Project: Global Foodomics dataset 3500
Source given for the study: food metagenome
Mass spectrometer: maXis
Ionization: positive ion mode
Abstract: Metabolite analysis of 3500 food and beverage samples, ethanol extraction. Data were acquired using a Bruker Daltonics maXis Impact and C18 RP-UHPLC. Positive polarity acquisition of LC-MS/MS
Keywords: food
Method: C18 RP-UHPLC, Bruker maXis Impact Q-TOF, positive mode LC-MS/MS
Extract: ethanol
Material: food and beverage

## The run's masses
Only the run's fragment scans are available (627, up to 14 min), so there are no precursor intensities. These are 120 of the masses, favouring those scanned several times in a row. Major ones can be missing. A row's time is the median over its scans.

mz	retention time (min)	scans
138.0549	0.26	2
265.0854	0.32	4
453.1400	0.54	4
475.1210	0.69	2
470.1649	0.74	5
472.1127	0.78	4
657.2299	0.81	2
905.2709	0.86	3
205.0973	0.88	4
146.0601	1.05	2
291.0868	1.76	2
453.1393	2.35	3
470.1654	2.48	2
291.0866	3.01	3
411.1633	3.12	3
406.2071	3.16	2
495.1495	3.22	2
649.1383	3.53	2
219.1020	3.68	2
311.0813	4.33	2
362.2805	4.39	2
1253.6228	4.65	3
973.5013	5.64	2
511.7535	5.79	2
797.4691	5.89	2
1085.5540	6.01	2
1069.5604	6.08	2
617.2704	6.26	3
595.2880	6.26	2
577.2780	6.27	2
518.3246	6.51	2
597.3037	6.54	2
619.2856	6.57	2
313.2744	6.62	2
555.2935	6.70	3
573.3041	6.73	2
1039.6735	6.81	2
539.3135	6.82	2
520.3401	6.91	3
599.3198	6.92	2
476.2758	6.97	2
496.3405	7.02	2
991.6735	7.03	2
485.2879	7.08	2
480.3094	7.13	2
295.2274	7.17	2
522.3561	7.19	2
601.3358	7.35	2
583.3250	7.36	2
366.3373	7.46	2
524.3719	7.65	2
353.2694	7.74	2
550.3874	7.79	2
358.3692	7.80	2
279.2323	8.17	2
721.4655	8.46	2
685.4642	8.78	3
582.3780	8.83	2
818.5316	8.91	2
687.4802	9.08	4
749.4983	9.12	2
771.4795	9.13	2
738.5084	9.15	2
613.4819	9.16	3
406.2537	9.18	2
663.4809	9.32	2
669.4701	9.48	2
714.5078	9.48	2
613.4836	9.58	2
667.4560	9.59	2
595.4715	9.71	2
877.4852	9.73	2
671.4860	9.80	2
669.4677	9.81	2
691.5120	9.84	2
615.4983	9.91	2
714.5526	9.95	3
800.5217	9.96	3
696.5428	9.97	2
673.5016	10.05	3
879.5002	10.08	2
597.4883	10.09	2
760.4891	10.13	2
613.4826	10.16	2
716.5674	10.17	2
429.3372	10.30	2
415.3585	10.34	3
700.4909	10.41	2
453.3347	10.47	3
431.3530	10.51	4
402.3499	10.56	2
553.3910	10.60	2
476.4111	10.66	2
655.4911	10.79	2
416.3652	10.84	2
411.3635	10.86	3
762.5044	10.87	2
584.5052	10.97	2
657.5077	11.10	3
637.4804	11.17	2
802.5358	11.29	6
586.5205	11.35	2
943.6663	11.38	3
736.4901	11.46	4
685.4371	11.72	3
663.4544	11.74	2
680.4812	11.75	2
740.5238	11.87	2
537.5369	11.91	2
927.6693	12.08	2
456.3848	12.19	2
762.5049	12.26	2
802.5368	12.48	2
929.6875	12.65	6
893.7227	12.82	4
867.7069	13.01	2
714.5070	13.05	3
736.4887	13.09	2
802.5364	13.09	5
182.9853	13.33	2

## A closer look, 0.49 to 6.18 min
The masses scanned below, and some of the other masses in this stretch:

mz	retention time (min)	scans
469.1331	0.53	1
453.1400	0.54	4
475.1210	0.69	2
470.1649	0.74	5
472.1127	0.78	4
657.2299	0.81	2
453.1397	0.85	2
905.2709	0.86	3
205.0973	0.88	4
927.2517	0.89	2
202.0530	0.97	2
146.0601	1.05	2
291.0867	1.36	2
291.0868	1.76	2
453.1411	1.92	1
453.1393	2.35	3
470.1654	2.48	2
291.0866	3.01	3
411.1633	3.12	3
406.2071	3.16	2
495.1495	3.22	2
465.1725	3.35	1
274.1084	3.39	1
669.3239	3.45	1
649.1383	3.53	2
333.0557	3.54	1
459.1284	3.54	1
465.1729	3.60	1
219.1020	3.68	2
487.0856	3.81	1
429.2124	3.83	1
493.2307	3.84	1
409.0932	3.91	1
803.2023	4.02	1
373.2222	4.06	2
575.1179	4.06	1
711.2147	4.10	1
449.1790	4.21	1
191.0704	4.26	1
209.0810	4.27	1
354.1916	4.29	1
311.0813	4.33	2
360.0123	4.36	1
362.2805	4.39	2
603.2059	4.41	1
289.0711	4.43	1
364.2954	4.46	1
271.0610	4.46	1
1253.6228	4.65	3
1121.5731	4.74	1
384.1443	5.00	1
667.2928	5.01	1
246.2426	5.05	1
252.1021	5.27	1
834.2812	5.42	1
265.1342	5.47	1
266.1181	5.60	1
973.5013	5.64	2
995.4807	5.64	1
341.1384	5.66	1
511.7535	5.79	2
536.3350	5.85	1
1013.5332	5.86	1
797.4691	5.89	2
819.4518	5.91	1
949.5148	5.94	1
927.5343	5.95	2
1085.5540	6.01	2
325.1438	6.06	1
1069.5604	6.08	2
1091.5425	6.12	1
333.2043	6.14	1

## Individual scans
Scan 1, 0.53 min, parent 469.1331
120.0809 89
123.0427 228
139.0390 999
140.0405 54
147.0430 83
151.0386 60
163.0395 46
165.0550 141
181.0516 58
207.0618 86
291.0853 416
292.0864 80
Small ions: 139.0390 C7H7O3+, 120.0809 C8H10N+.

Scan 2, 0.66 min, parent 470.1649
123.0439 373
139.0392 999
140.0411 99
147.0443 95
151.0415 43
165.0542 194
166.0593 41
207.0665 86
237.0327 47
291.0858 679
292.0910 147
[M+NH4]+ of C21H24O11; a weak lead is Catechin 7-O-glucopyranoside, OCC1OC(Oc2cc(O)c3c(c2)OC(c2ccc(O)c(O)c2)C(O)C3)C(O)C(O)C1O or something close to it.
Fragment ions:
- 123.0439 C7H7O2+
- 139.0392 C7H7O3+
- 147.0443 C9H7O2+
- 165.0542 C9H9O3+
- 291.0858 C15H15O6+
Structure candidates for C21H24O11 [M+NH4]+, most likely first:
- 33% Catechin 7-O-glucopyranoside, OCC1OC(Oc2cc(O)c3c(c2)OC(c2ccc(O)c(O)c2)C(O)C3)C(O)C(O)C1O
- 11% Catechin 3-O-glucose, OCC1OC(OC2Cc3c(O)cc(O)cc3OC2c2ccc(O)c(O)c2)C(O)C(O)C1O
- 10% Catechin-5-O-glucoside, OCC1OC(Oc2cc(O)cc3c2CC(O)C(c2ccc(O)c(O)c2)O3)C(O)C(O)C1O
- 4% Catechin 3'-glucoside, OCC1OC(Oc2cc(C3Oc4cc(O)cc(O)c4CC3O)ccc2O)C(O)C(O)C1O
- 4% Catechin 4'-O-glucopyranoside, OCC1OC(Oc2ccc(C3Oc4cc(O)cc(O)c4CC3O)cc2O)C(O)C(O)C1O
- 38% not listed

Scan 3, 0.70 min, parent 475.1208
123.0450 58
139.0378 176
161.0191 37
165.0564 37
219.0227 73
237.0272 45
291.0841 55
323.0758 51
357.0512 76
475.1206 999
Comes out with scan 2, and the two masses fit one molecule, C21H24O11, as [M+NH4]+ there and [M+Na]+ here. The ion is then C21H24NaO11+.

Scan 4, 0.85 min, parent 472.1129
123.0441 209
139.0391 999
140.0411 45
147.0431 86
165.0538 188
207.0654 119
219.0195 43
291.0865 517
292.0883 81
Small ions: 139.0391 C7H7O3+, 123.0441 C7H7O2+.

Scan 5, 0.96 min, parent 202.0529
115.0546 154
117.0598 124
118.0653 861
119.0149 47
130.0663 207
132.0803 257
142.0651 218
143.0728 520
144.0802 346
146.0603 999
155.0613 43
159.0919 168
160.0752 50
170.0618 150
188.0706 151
Unknown.

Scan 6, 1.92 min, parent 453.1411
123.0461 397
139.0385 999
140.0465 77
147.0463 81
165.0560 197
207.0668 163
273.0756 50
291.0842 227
[M+H]+ of Catechin 3-O-glucose (C21H24O11); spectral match. OCC1OC(OC2Cc3c(O)cc(O)cc3OC2c2ccc(O)c(O)c2)C(O)C(O)C1O No standard was run, so an isomer is possible.
Fragment ions:
- 139.0385 C7H7O3+
- 273.0756 C15H13O5+

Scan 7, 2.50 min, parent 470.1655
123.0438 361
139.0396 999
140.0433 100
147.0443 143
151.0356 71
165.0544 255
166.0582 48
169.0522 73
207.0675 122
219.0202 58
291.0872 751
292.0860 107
[M+NH4]+ of C21H24O11; a weak lead is Catechin 7-O-glucopyranoside, OCC1OC(Oc2cc(O)c3c(c2)OC(c2ccc(O)c(O)c2)C(O)C3)C(O)C(O)C1O or something close to it.
Fragment ions:
- 123.0438 C7H7O2+
- 139.0396 C7H7O3+
- 147.0443 C9H7O2+
- 165.0544 C9H9O3+
- 207.0675 C14H9NO+•
- 291.0872 C15H15O6+
Structure candidates for C21H24O11 [M+NH4]+, most likely first:
- 22% Catechin 7-O-glucopyranoside, OCC1OC(Oc2cc(O)c3c(c2)OC(c2ccc(O)c(O)c2)C(O)C3)C(O)C(O)C1O
- 11% Catechin 3-O-glucose, OCC1OC(OC2Cc3c(O)cc(O)cc3OC2c2ccc(O)c(O)c2)C(O)C(O)C1O
- 10% Catechin-5-O-glucoside, OCC1OC(Oc2cc(O)cc3c2CC(O)C(c2ccc(O)c(O)c2)O3)C(O)C(O)C1O
- 4% Catechin 3'-glucoside, OCC1OC(Oc2cc(C3Oc4cc(O)cc(O)c4CC3O)ccc2O)C(O)C(O)C1O
- 4% Catechin 4'-O-glucopyranoside, OCC1OC(Oc2ccc(C3Oc4cc(O)cc(O)c4CC3O)cc2O)C(O)C(O)C1O
- 49% not listed

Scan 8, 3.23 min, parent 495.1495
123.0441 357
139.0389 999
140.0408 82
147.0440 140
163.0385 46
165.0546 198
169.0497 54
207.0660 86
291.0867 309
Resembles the [M+H]+ spectrum of Catechin 3-O-glucose (OCC1OC(OC2Cc3c(O)cc(O)cc3OC2c2ccc(O)c(O)c2)C(O)C(O)C1O, m/z 453.1391); the precursor differs by +C2H2O. Formula C23H26O12, [M+H]+.
Fragment ions:
- 123.0441 C7H7O2+
- 139.0389 C7H7O3+
- 147.0440 C9H7O2+
- 163.0385 C9H7O3+
- 165.0546 C9H9O3+
- 169.0497 C8H9O4+
- 207.0660 C11H11O4+
- 291.0867 C15H15O6+

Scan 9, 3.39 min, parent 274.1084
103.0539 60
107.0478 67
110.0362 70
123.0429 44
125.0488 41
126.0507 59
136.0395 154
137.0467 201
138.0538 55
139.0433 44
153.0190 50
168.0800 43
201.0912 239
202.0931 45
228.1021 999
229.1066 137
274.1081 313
C15H16NO4+; most likely C15H15NO4 as [M+H]+. No structure assigned.
Fragment ions:
- 103.0539 C8H7+
- 136.0395 C7H6NO2+
- 137.0467 C7H7NO2+•
- 153.0190 C7H5O4+
- 168.0800 C12H10N+
- 201.0912 C13H13O2+ (loss of C2H3NO2)
- 228.1021 C14H14NO2+ (loss of CH2O2)
- 274.1081 precursor

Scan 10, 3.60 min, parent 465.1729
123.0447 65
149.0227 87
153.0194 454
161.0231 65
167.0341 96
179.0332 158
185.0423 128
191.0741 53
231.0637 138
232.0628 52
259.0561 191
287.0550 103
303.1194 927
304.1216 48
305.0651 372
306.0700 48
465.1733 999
C21H30NaO10+; most likely C21H30O10 as [M+Na]+. No structure assigned.
Fragment ions:
- 123.0447 C7H7O2+
- 149.0227 C8H5O3+
- 161.0231 C9H5O3+
- 167.0341 C8H7O4+
- 179.0332 C9H7O4+
- 185.0423 C6H10NaO5+
- 231.0637 C11H12NaO4+
- 303.1194 C15H20NaO5+
- 465.1733 precursor

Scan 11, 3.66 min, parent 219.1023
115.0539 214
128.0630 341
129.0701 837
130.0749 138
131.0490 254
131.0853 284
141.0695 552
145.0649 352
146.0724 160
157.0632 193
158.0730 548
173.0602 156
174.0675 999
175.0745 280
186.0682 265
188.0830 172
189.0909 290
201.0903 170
The ion is C13H15O3+.
Fragment ions:
- 115.0539 C9H7+
- 128.0630 C10H8+•
- 129.0701 C10H9+ (loss of C3H6O3)
- 131.0490 C9H7O+ (loss of C4H8O2)
- 131.0853 C10H11+ (loss of C3H4O3)
- 141.0695 C11H9+ (loss of C2H6O3)
- 145.0649 C10H9O+ (loss of C3H6O2)
- 146.0724 C10H10O+•
- 158.0730 C11H10O+•
- 173.0602 C11H9O2+ (loss of C2H6O)
- 174.0675 C11H10O2+•
- 175.0745 C11H11O2+ (loss of C2H4O)
- 186.0682 C12H10O2+•
- 188.0830 C12H12O2+•
- 189.0909 C12H13O2+ (loss of CH2O)
- 201.0903 C13H13O2+ (loss of H2O)

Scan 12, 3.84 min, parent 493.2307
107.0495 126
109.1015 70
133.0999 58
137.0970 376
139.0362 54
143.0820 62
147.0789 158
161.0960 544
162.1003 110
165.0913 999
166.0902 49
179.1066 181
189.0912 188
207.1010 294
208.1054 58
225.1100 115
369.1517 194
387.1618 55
Small ions: 165.0913 C10H13O2+, 143.0820 C6H11N2O2+, 109.1015 C8H13+, 107.0495 C7H7O+.

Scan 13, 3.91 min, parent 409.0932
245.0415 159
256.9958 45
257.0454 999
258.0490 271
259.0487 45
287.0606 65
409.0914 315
Unassigned.

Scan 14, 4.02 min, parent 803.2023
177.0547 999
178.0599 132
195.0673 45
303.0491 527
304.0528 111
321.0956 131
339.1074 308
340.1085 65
The ion is C37H39O20+.
Fragment ions:
- 177.0547 C10H9O3+
- 303.0491 C15H11O7+
- 339.1074 C16H19O8+

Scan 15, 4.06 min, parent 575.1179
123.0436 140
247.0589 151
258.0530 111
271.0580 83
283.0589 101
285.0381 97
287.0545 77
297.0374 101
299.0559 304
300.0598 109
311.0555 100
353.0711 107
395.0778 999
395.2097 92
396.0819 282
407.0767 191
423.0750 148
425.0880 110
[M+H]+ of C30H22O12; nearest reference O=C1Oc2cc(O)c3c(c2C12c1c(O)cc(O)cc1OC2c1ccc(O)c(O)c1)OC(c1ccc(O)c(O)c1)C(O)C3, or a close isomer.
Fragment ions:
- 123.0436 C7H7O2+
- 258.0530 C14H10O5+•
- 299.0559 C16H11O6+
- 311.0555 C17H11O6+
- 395.0778 C21H15O8+
- 407.0767 C22H15O8+

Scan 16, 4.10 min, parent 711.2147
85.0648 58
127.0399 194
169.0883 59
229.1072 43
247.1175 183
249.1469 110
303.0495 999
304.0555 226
The ion is C32H39O18+.
Fragment ions:
- 85.0648 C5H9O+
- 127.0399 C6H7O3+
- 229.1072 C11H17O5+
- 247.1175 C11H19O6+
- 303.0495 C15H11O7+

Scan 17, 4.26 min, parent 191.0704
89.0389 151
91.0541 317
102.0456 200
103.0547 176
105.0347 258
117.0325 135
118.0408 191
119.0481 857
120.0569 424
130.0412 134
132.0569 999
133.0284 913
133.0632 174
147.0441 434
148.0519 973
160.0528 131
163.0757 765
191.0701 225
The ion is C11H11O3+.
Fragment ions:
- 89.0389 C7H5+
- 91.0541 C7H7+
- 102.0456 C8H6+•
- 103.0547 C8H7+ (loss of C3H4O3)
- 118.0408 C8H6O+•
- 120.0569 C8H8O+•
- 130.0412 C9H6O+•
- 132.0569 C9H8O+•
- 133.0284 C8H5O2+ (loss of C3H6O)
- 147.0441 C9H7O2+ (loss of C2H4O)
- 148.0519 C9H8O2+•
- 160.0528 C10H8O2+•
- 163.0757 C10H11O2+ (loss of CO)
- 191.0701 precursor

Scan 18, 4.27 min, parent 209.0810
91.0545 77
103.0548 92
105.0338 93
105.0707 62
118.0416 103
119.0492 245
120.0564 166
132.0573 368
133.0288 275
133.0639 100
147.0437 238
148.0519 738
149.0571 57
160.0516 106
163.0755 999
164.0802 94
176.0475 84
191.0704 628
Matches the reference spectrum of 3,4-Dimethoxycinnamic acid. Formula C11H12O4, ion [M+H]+, structure COc1ccc(C=CC(=O)O)cc1OC.
Fragment ions:
- 91.0545 C7H7+ benzyl/tropylium
- 103.0548 C8H7+
- 105.0338 C7H5O+
- 118.0416 C8H6O+•
- 119.0492 C8H7O+ (loss of C3H6O3)
- 120.0564 C8H8O+•
- 132.0573 C9H8O+•
- 133.0288 C8H5O2+ (loss of C3H8O2)
- 133.0639 C9H9O+ (loss of C2H4O3)
- 147.0437 C9H7O2+ coumaroyl acylium
- 148.0519 C9H8O2+•
- 160.0516 C10H8O2+•
- 163.0755 C10H11O2+ (loss of CH2O2)
- 191.0704 C11H11O3+ (loss of H2O)

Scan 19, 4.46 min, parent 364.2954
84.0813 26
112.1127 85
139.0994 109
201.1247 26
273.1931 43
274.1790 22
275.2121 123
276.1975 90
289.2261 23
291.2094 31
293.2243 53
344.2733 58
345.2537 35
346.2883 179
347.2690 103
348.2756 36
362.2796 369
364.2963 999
Losses from the precursor: NH3 to 347.2690. Small ions: 84.0813 C5H10N+.

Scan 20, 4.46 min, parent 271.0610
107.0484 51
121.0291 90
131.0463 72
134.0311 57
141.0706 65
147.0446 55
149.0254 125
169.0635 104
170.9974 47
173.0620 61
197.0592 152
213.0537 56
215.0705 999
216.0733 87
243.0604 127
The ion is C15H11O5+.
Fragment ions:
- 107.0484 C7H7O+
- 121.0291 C7H5O2+
- 141.0706 C11H9+
- 147.0446 C9H7O2+
- 197.0592 C13H9O2+ (loss of C2H2O3)
- 213.0537 C13H9O3+ (loss of C2H2O2)
- 215.0705 C13H11O3+ (loss of C2O2)

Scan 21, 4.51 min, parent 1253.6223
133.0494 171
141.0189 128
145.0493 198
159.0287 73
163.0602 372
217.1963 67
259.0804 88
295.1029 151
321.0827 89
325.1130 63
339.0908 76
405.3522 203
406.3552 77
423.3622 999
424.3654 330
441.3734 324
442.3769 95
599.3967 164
[M+H]+ of C59H96O28; a weak lead is CC1(C)CC(OC2OCC(O)C(O)C2OC2OC(CO)C(O)C(O)C2O)C2(C)CCC3(C)C(=CCC4C5(C)CCC(OC6OC(C(=O)O)C(O)C(O)C6OC6OC(CO)C(O)C(O)C6OC6OC(CO)C(O)C(O)C6O)C(C)(CO)C5CCC43C)C2C1 or something close to it.
Fragment ions:
- 133.0494 C5H9O4+
- 141.0189 C6H5O4+
- 145.0493 C6H9O4+
- 159.0287 C6H7O5+
- 163.0602 C6H11O5+
- 259.0804 C11H15O7+
- 295.1029 C11H19O9+
- 321.0827 C12H17O10+
- 325.1130 C12H21O10+
- 405.3522 C30H45+
- 423.3622 C30H47O+
- 441.3734 C30H49O2+

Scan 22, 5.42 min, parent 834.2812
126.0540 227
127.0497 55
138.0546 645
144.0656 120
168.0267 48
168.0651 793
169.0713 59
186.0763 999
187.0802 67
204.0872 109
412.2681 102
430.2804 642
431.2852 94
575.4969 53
[M+H]+ of C31H53N3O19P2; a weak lead is UDP-3-O-[(3R)-3-hydroxytetradecanoyl]-N-acetyl-glucosamine, CCCCCCCCCCCC(O)CC(=O)OC1C(O)C(CO)OC(OP(=O)(O)OP(=O)(O)OCC2OC(n3ccc(=O)[nH]c3=O)C(O)C2O)C1NC(C)=O or something close to it.
Fragment ions:
- 127.0497 C5H7N2O2+
- 138.0546 C7H8NO2+
- 144.0656 C6H10NO3+
- 168.0651 C8H10NO3+
- 186.0763 C8H12NO4+
- 204.0872 C8H14NO5+
- 412.2681 C22H38NO6+

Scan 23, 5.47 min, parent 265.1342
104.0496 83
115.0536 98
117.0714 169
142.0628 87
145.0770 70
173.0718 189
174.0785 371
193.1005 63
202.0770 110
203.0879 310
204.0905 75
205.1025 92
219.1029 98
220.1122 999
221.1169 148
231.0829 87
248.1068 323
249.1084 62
C17H17N2O+; most likely C17H16N2O as [M+H]+. No structure assigned.
Fragment ions:
- 104.0496 C7H6N+
- 115.0536 C9H7+
- 145.0770 C9H9N2+
- 173.0718 C10H9N2O+ (loss of C7H8)
- 174.0785 C10H10N2O+•
- 193.1005 C15H13+ (loss of C2H4N2O)
- 202.0770 C16H10+•
- 220.1122 C16H14N+ (loss of CH3NO)
- 248.1068 C17H14NO+ (loss of NH3)

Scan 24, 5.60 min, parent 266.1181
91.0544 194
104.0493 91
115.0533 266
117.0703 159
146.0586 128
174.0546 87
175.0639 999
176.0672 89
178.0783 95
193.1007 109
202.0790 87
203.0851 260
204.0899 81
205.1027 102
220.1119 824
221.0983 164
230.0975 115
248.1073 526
C17H16NO2+; most likely C17H15NO2 as [M+H]+. No structure assigned.
Fragment ions:
- 91.0544 C7H7+
- 104.0493 C7H6N+
- 115.0533 C9H7+
- 117.0703 C9H9+
- 174.0546 C10H8NO2+ (loss of C7H8)
- 193.1007 C15H13+ (loss of C2H3NO2)
- 203.0851 C16H11+ (loss of CH5NO2)
- 220.1119 C16H14N+ (loss of CH2O2)
- 230.0975 C17H12N+ (loss of 2 H2O)
- 248.1073 C17H14NO+ (loss of H2O)

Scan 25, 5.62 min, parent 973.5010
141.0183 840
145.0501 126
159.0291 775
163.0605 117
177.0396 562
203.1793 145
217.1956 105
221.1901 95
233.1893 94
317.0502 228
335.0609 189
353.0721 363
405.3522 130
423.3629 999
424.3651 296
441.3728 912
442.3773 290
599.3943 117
C48H77O20+; most likely C48H76O20 as [M+H]+. No structure assigned.
Fragment ions:
- 141.0183 C6H5O4+
- 145.0501 C6H9O4+
- 159.0291 C6H7O5+
- 163.0605 C6H11O5+
- 177.0396 C6H9O6+
- 203.1793 C15H23+
- 217.1956 C16H25+
- 221.1901 C15H25O+
- 233.1893 C16H25O+
- 317.0502 C12H13O10+
- 335.0609 C12H15O11+
- 353.0721 C12H17O12+
- 405.3522 C30H45+
- 423.3629 C30H47O+
- 441.3728 C30H49O2+
- 599.3943 C36H55O7+

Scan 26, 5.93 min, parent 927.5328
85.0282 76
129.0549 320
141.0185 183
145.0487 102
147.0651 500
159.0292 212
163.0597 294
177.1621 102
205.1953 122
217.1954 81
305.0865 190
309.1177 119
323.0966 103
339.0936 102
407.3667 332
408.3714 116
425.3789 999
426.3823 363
C48H79O17+; most likely C48H78O17 as [M+H]+. No structure assigned.
Fragment ions:
- 85.0282 C4H5O2+
- 129.0549 C6H9O3+
- 141.0185 C6H5O4+
- 145.0487 C6H9O4+
- 147.0651 C6H11O4+
- 159.0292 C6H7O5+
- 163.0597 C6H11O5+
- 205.1953 C15H25+
- 217.1954 C16H25+
- 305.0865 C12H17O9+
- 309.1177 C12H21O9+
- 323.0966 C12H19O10+
- 339.0936 C12H19O11+
- 407.3667 C30H47+
- 425.3789 C30H49O+

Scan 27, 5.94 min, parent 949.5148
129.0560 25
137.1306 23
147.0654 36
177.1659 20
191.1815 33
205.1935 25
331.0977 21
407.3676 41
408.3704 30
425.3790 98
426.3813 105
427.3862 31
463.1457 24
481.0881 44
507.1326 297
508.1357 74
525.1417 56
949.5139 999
Elutes with scan 26, and together they fit one molecule, C48H78O17, as [M+H]+ there and [M+Na]+ here. Likely CC1OC(OC2C(OC3C(OC4CCC5(C)C(CCC6(C)C5CC=C5C7CC(C)(C)CC(O)C7(C)CCC56C)C4(C)C)OC(C(=O)O)C(O)C3O)OC(CO)C(O)C2O)C(O)C(O)C1O or a close isomer (C48H78O17, [M+Na]+).
Fragment ions:
- 147.0654 C6H11O4+
- 331.0977 C21H15O4+
- 407.3676 C30H47+
- 425.3790 C30H49O+
- 507.1326 C18H28NaO15+
- 525.1417 C18H30NaO16+
- 949.5139 precursor
Structure candidates for C48H78O17 [M+Na]+, most likely first:
- 14% CC1OC(OC2C(OC3C(OC4CCC5(C)C(CCC6(C)C5CC=C5C7CC(C)(C)CC(O)C7(C)CCC56C)C4(C)C)OC(C(=O)O)C(O)C3O)OC(CO)C(O)C2O)C(O)C(O)C1O
- 86% not listed

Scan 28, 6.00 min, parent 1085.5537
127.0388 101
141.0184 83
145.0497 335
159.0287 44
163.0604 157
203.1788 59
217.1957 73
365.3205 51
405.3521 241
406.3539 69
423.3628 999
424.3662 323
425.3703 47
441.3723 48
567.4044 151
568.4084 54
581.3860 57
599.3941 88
Likely CC1=C(O)C(=O)CC(OC2CC(C)(C)CC3C4=CCC5C6(C)CCC(OC7OC(C(=O)O)C(O)C(O)C7OC7OC(CO)C(O)C(O)C7OC7OC(CO)C(O)C(O)C7O)C(C)(CO)C6CCC5(C)C4(C)CCC23C)O1 or a close isomer (C54H84O22, [M+H]+). Likely class: Prenol lipids.
Fragment ions:
- 127.0388 C6H7O3+
- 141.0184 C6H5O4+
- 145.0497 C6H9O4+
- 159.0287 C6H7O5+
- 163.0604 C6H11O5+
- 203.1788 C15H23+
- 217.1957 C16H25+
- 365.3205 C27H41+
- 405.3521 C30H45+
- 423.3628 C30H47O+
- 441.3723 C30H49O2+
- 599.3941 C36H55O7+

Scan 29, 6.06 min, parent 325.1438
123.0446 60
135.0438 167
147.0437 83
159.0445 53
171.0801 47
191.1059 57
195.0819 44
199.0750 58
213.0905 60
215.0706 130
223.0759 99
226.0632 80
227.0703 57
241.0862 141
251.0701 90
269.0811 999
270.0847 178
C20H21O4+; most likely C20H20O4 as [M+H]+. No structure assigned.
Fragment ions:
- 123.0446 C7H7O2+
- 135.0438 C8H7O2+
- 147.0437 C9H7O2+
- 159.0445 C10H7O2+
- 171.0801 C12H11O+
- 191.1059 C12H15O2+
- 199.0750 C13H11O2+
- 213.0905 C14H13O2+
- 215.0706 C13H11O3+
- 223.0759 C15H11O2+
- 227.0703 C14H11O3+ (loss of C6H10O)
- 241.0862 C15H13O3+ (loss of C5H8O)
- 251.0701 C16H11O3+ (loss of C4H10O)
- 269.0811 C16H13O4+ (loss of C4H8)

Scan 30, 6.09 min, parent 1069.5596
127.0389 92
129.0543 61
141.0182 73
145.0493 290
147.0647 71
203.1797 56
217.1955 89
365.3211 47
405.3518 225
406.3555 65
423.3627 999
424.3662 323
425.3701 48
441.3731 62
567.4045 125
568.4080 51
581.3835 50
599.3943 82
Likely Soyasaponin bg, CC1=C(O)C(=O)CC(OC2CC(C)(C)CC3C4=CCC5C6(C)CCC(OC7OC(C(=O)O)C(O)C(O)C7OC7OC(CO)C(O)C(O)C7OC7OC(C)C(O)C(O)C7O)C(C)(CO)C6CCC5(C)C4(C)CCC23C)O1 or a close isomer (C54H84O21, [M+H]+).
Fragment ions:
- 127.0389 C6H7O3+
- 129.0543 C6H9O3+
- 141.0182 C6H5O4+
- 145.0493 C6H9O4+
- 147.0647 C6H11O4+
- 203.1797 C15H23+
- 217.1955 C16H25+
- 365.3211 C27H41+
- 405.3518 C30H45+
- 423.3627 C30H47O+
- 441.3731 C30H49O2+
- 599.3943 C36H55O7+

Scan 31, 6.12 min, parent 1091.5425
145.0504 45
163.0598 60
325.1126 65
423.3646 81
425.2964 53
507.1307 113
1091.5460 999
Comes out with scan 30, and together they fit one molecule, C54H84O21, as [M+H]+ there and [M+Na]+ here. [M+Na]+ of C54H84O21; a weak lead is Soyasaponin bg, CC1=C(O)C(=O)CC(OC2CC(C)(C)CC3C4=CCC5C6(C)CCC(OC7OC(C(=O)O)C(O)C(O)C7OC7OC(CO)C(O)C(O)C7OC7OC(C)C(O)C(O)C7O)C(C)(CO)C6CCC5(C)C4(C)CCC23C)O1 or something close to it. Likely class: Prenol lipids. This scan alone may not settle the call.
Fragment ions:
- 145.0504 C6H9O4+
- 163.0598 C6H11O5+
- 325.1126 C12H21O10+
- 507.1307 C18H28NaO15+
- 1091.5460 precursor

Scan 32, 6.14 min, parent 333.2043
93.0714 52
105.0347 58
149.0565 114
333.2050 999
Best ion formula, uncertain: C18H30NaO4+. This scan alone may not settle the call.
Fragment ions:
- 149.0565 C7H10NaO2+
- 333.2050 precursor

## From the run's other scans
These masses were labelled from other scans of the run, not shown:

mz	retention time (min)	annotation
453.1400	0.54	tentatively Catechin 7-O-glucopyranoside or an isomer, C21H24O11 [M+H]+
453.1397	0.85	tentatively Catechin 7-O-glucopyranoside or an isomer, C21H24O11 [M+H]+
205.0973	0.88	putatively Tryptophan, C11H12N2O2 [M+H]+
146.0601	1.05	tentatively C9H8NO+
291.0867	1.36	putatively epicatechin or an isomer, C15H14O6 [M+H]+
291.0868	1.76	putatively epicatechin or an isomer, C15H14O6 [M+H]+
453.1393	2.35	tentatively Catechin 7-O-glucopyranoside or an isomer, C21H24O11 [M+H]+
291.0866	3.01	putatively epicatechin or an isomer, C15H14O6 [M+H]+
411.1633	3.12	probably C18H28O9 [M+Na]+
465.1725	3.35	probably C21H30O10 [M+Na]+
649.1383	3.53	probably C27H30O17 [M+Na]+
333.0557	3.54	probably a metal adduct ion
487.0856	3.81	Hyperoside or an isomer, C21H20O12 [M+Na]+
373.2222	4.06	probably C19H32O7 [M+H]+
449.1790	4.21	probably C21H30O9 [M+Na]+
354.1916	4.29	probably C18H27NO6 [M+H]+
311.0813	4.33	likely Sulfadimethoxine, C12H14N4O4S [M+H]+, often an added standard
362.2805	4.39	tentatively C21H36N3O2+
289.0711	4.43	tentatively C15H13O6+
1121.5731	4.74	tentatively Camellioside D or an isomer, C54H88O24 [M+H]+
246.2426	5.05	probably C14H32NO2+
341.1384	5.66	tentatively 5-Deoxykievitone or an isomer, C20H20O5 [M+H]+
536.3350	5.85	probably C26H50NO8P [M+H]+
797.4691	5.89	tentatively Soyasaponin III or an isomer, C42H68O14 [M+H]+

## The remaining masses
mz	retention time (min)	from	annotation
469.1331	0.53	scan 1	no label
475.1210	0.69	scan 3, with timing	probably [M+Na]+ of the molecule that gives 470.1649 (tentatively Catechin 7-O-glucopyranoside or an isomer)
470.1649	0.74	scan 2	tentatively Catechin 7-O-glucopyranoside or an isomer, C21H24O11 [M+NH4]+
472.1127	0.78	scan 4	no label
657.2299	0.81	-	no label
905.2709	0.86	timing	probably [2M+H]+ of the molecule that gives 453.1397 (tentatively Catechin 7-O-glucopyranoside or an isomer)
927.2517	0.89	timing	probably [2M+Na]+ of the molecule that gives 453.1397 (tentatively Catechin 7-O-glucopyranoside or an isomer)
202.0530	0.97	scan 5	no label
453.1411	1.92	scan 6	putatively Catechin 3-O-glucose or an isomer, C21H24O11 [M+H]+
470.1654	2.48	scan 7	tentatively Catechin 7-O-glucopyranoside or an isomer, C21H24O11 [M+NH4]+
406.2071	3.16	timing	probably [M+NH4]+ of the molecule that gives 411.1633 (C18H28O9)
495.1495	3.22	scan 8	probably C23H26O12 [M+H]+
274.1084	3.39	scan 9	probably C15H15NO4 [M+H]+
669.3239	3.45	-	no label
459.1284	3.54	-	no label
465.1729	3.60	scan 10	probably C21H30O10 [M+Na]+
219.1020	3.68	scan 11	C13H15O3+
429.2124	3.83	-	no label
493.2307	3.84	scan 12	no label
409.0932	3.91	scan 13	no label
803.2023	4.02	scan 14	C37H39O20+
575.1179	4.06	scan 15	tentatively O=C1Oc2cc(O)c3c(c2C12c1c(O)cc(O)cc1OC2c1ccc(O)c(O)c1)OC(c1ccc(O)c(O)c1)C(O)C3 or an isomer, C30H22O12 [M+H]+
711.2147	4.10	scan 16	C32H39O18+
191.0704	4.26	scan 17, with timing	probably [M+H-H2O]+ of the molecule that gives 209.0810 (putatively 3,4-Dimethoxycinnamic acid)
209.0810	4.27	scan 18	putatively 3,4-Dimethoxycinnamic acid, C11H12O4 [M+H]+
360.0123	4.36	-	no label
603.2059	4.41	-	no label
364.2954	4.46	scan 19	no label
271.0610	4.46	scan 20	C15H11O5+
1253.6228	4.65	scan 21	tentatively CC1(C)CC(OC2OCC(O)C(O)C2OC2OC(CO)C(O)C(O)C2O)C2(C)CCC3(C)C(=CCC4C5(C)CCC(OC6OC(C(=O)O)C(O)C(O)C6OC6OC(CO)C(O)C(O)C6OC6OC(CO)C(O)C(O)C6O)C(C)(CO)C5CCC43C)C2C1 or an isomer, C59H96O28 [M+H]+
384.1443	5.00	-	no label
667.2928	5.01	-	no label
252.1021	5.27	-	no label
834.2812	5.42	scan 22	tentatively UDP-3-O-[(3R)-3-hydroxytetradecanoyl]-N-acetyl-glucosamine or an isomer, C31H53N3O19P2 [M+H]+
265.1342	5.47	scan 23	probably C17H16N2O [M+H]+
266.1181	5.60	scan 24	probably C17H15NO2 [M+H]+
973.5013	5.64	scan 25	probably C48H76O20 [M+H]+
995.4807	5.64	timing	probably [M+Na]+ of the molecule that gives 973.5013 (C48H76O20)
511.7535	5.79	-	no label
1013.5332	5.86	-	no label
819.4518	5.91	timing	probably [M+Na]+ of the molecule that gives 797.4691 (tentatively Soyasaponin III or an isomer)
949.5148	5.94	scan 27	likely CC1OC(OC2C(OC3C(OC4CCC5(C)C(CCC6(C)C5CC=C5C7CC(C)(C)CC(O)C7(C)CCC56C)C4(C)C)OC(C(=O)O)C(O)C3O)OC(CO)C(O)C2O)C(O)C(O)C1O or an isomer, C48H78O17 [M+Na]+
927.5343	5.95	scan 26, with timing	probably [M+H]+ of the molecule that gives 949.5148 (C48H78O17)
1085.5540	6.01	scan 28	likely CC1=C(O)C(=O)CC(OC2CC(C)(C)CC3C4=CCC5C6(C)CCC(OC7OC(C(=O)O)C(O)C(O)C7OC7OC(CO)C(O)C(O)C7OC7OC(CO)C(O)C(O)C7O)C(C)(CO)C6CCC5(C)C4(C)CCC23C)O1 or an isomer, C54H84O22 [M+H]+
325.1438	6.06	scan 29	probably C20H20O4 [M+H]+
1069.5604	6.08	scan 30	likely Soyasaponin bg or an isomer, C54H84O21 [M+H]+
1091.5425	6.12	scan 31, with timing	probably [M+Na]+ of the molecule that gives 1069.5604 (likely Soyasaponin bg or an isomer)
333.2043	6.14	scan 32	tentatively C18H30NaO4+

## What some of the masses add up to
- At 0.74 min, 2 masses probably come from one molecule, tentatively Catechin 7-O-glucopyranoside or an isomer (C21H24O11): 470.1649 [M+NH4]+ and 475.1210 [M+Na]+.
- At 0.85 min, 3 masses probably come from one molecule, tentatively Catechin 7-O-glucopyranoside or an isomer (C21H24O11): 453.1397 [M+H]+, 905.2709 [2M+H]+ and 927.2517 [2M+Na]+.
- At 3.12 min, 2 masses probably come from one molecule, C18H28O9: 411.1633 [M+Na]+ and 406.2071 [M+NH4]+.
- At 4.27 min, 2 masses probably come from one molecule, putatively 3,4-Dimethoxycinnamic acid (C11H12O4): 209.0810 [M+H]+ and 191.0704 [M+H-H2O]+.
- At 5.64 min, 2 masses probably come from one molecule, C48H76O20: 973.5013 [M+H]+ and 995.4807 [M+Na]+.
- At 5.89 min, 2 masses probably come from one molecule, tentatively Soyasaponin III or an isomer (C42H68O14): 797.4691 [M+H]+ and 819.4518 [M+Na]+.
- At 5.94 min, 2 masses probably come from one molecule, likely CC1OC(OC2C(OC3C(OC4CCC5(C)C(CCC6(C)C5CC=C5C7CC(C)(C)CC(O)C7(C)CCC56C)C4(C)C)OC(C(=O)O)C(O)C3O)OC(CO)C(O)C2O)C(O)C(O)C1O or an isomer (C48H78O17): 949.5148 [M+Na]+ and 927.5343 [M+H]+.
- At 6.08 min, 2 masses probably come from one molecule, likely Soyasaponin bg or an isomer (C54H84O21): 1069.5604 [M+H]+ and 1091.5425 [M+Na]+.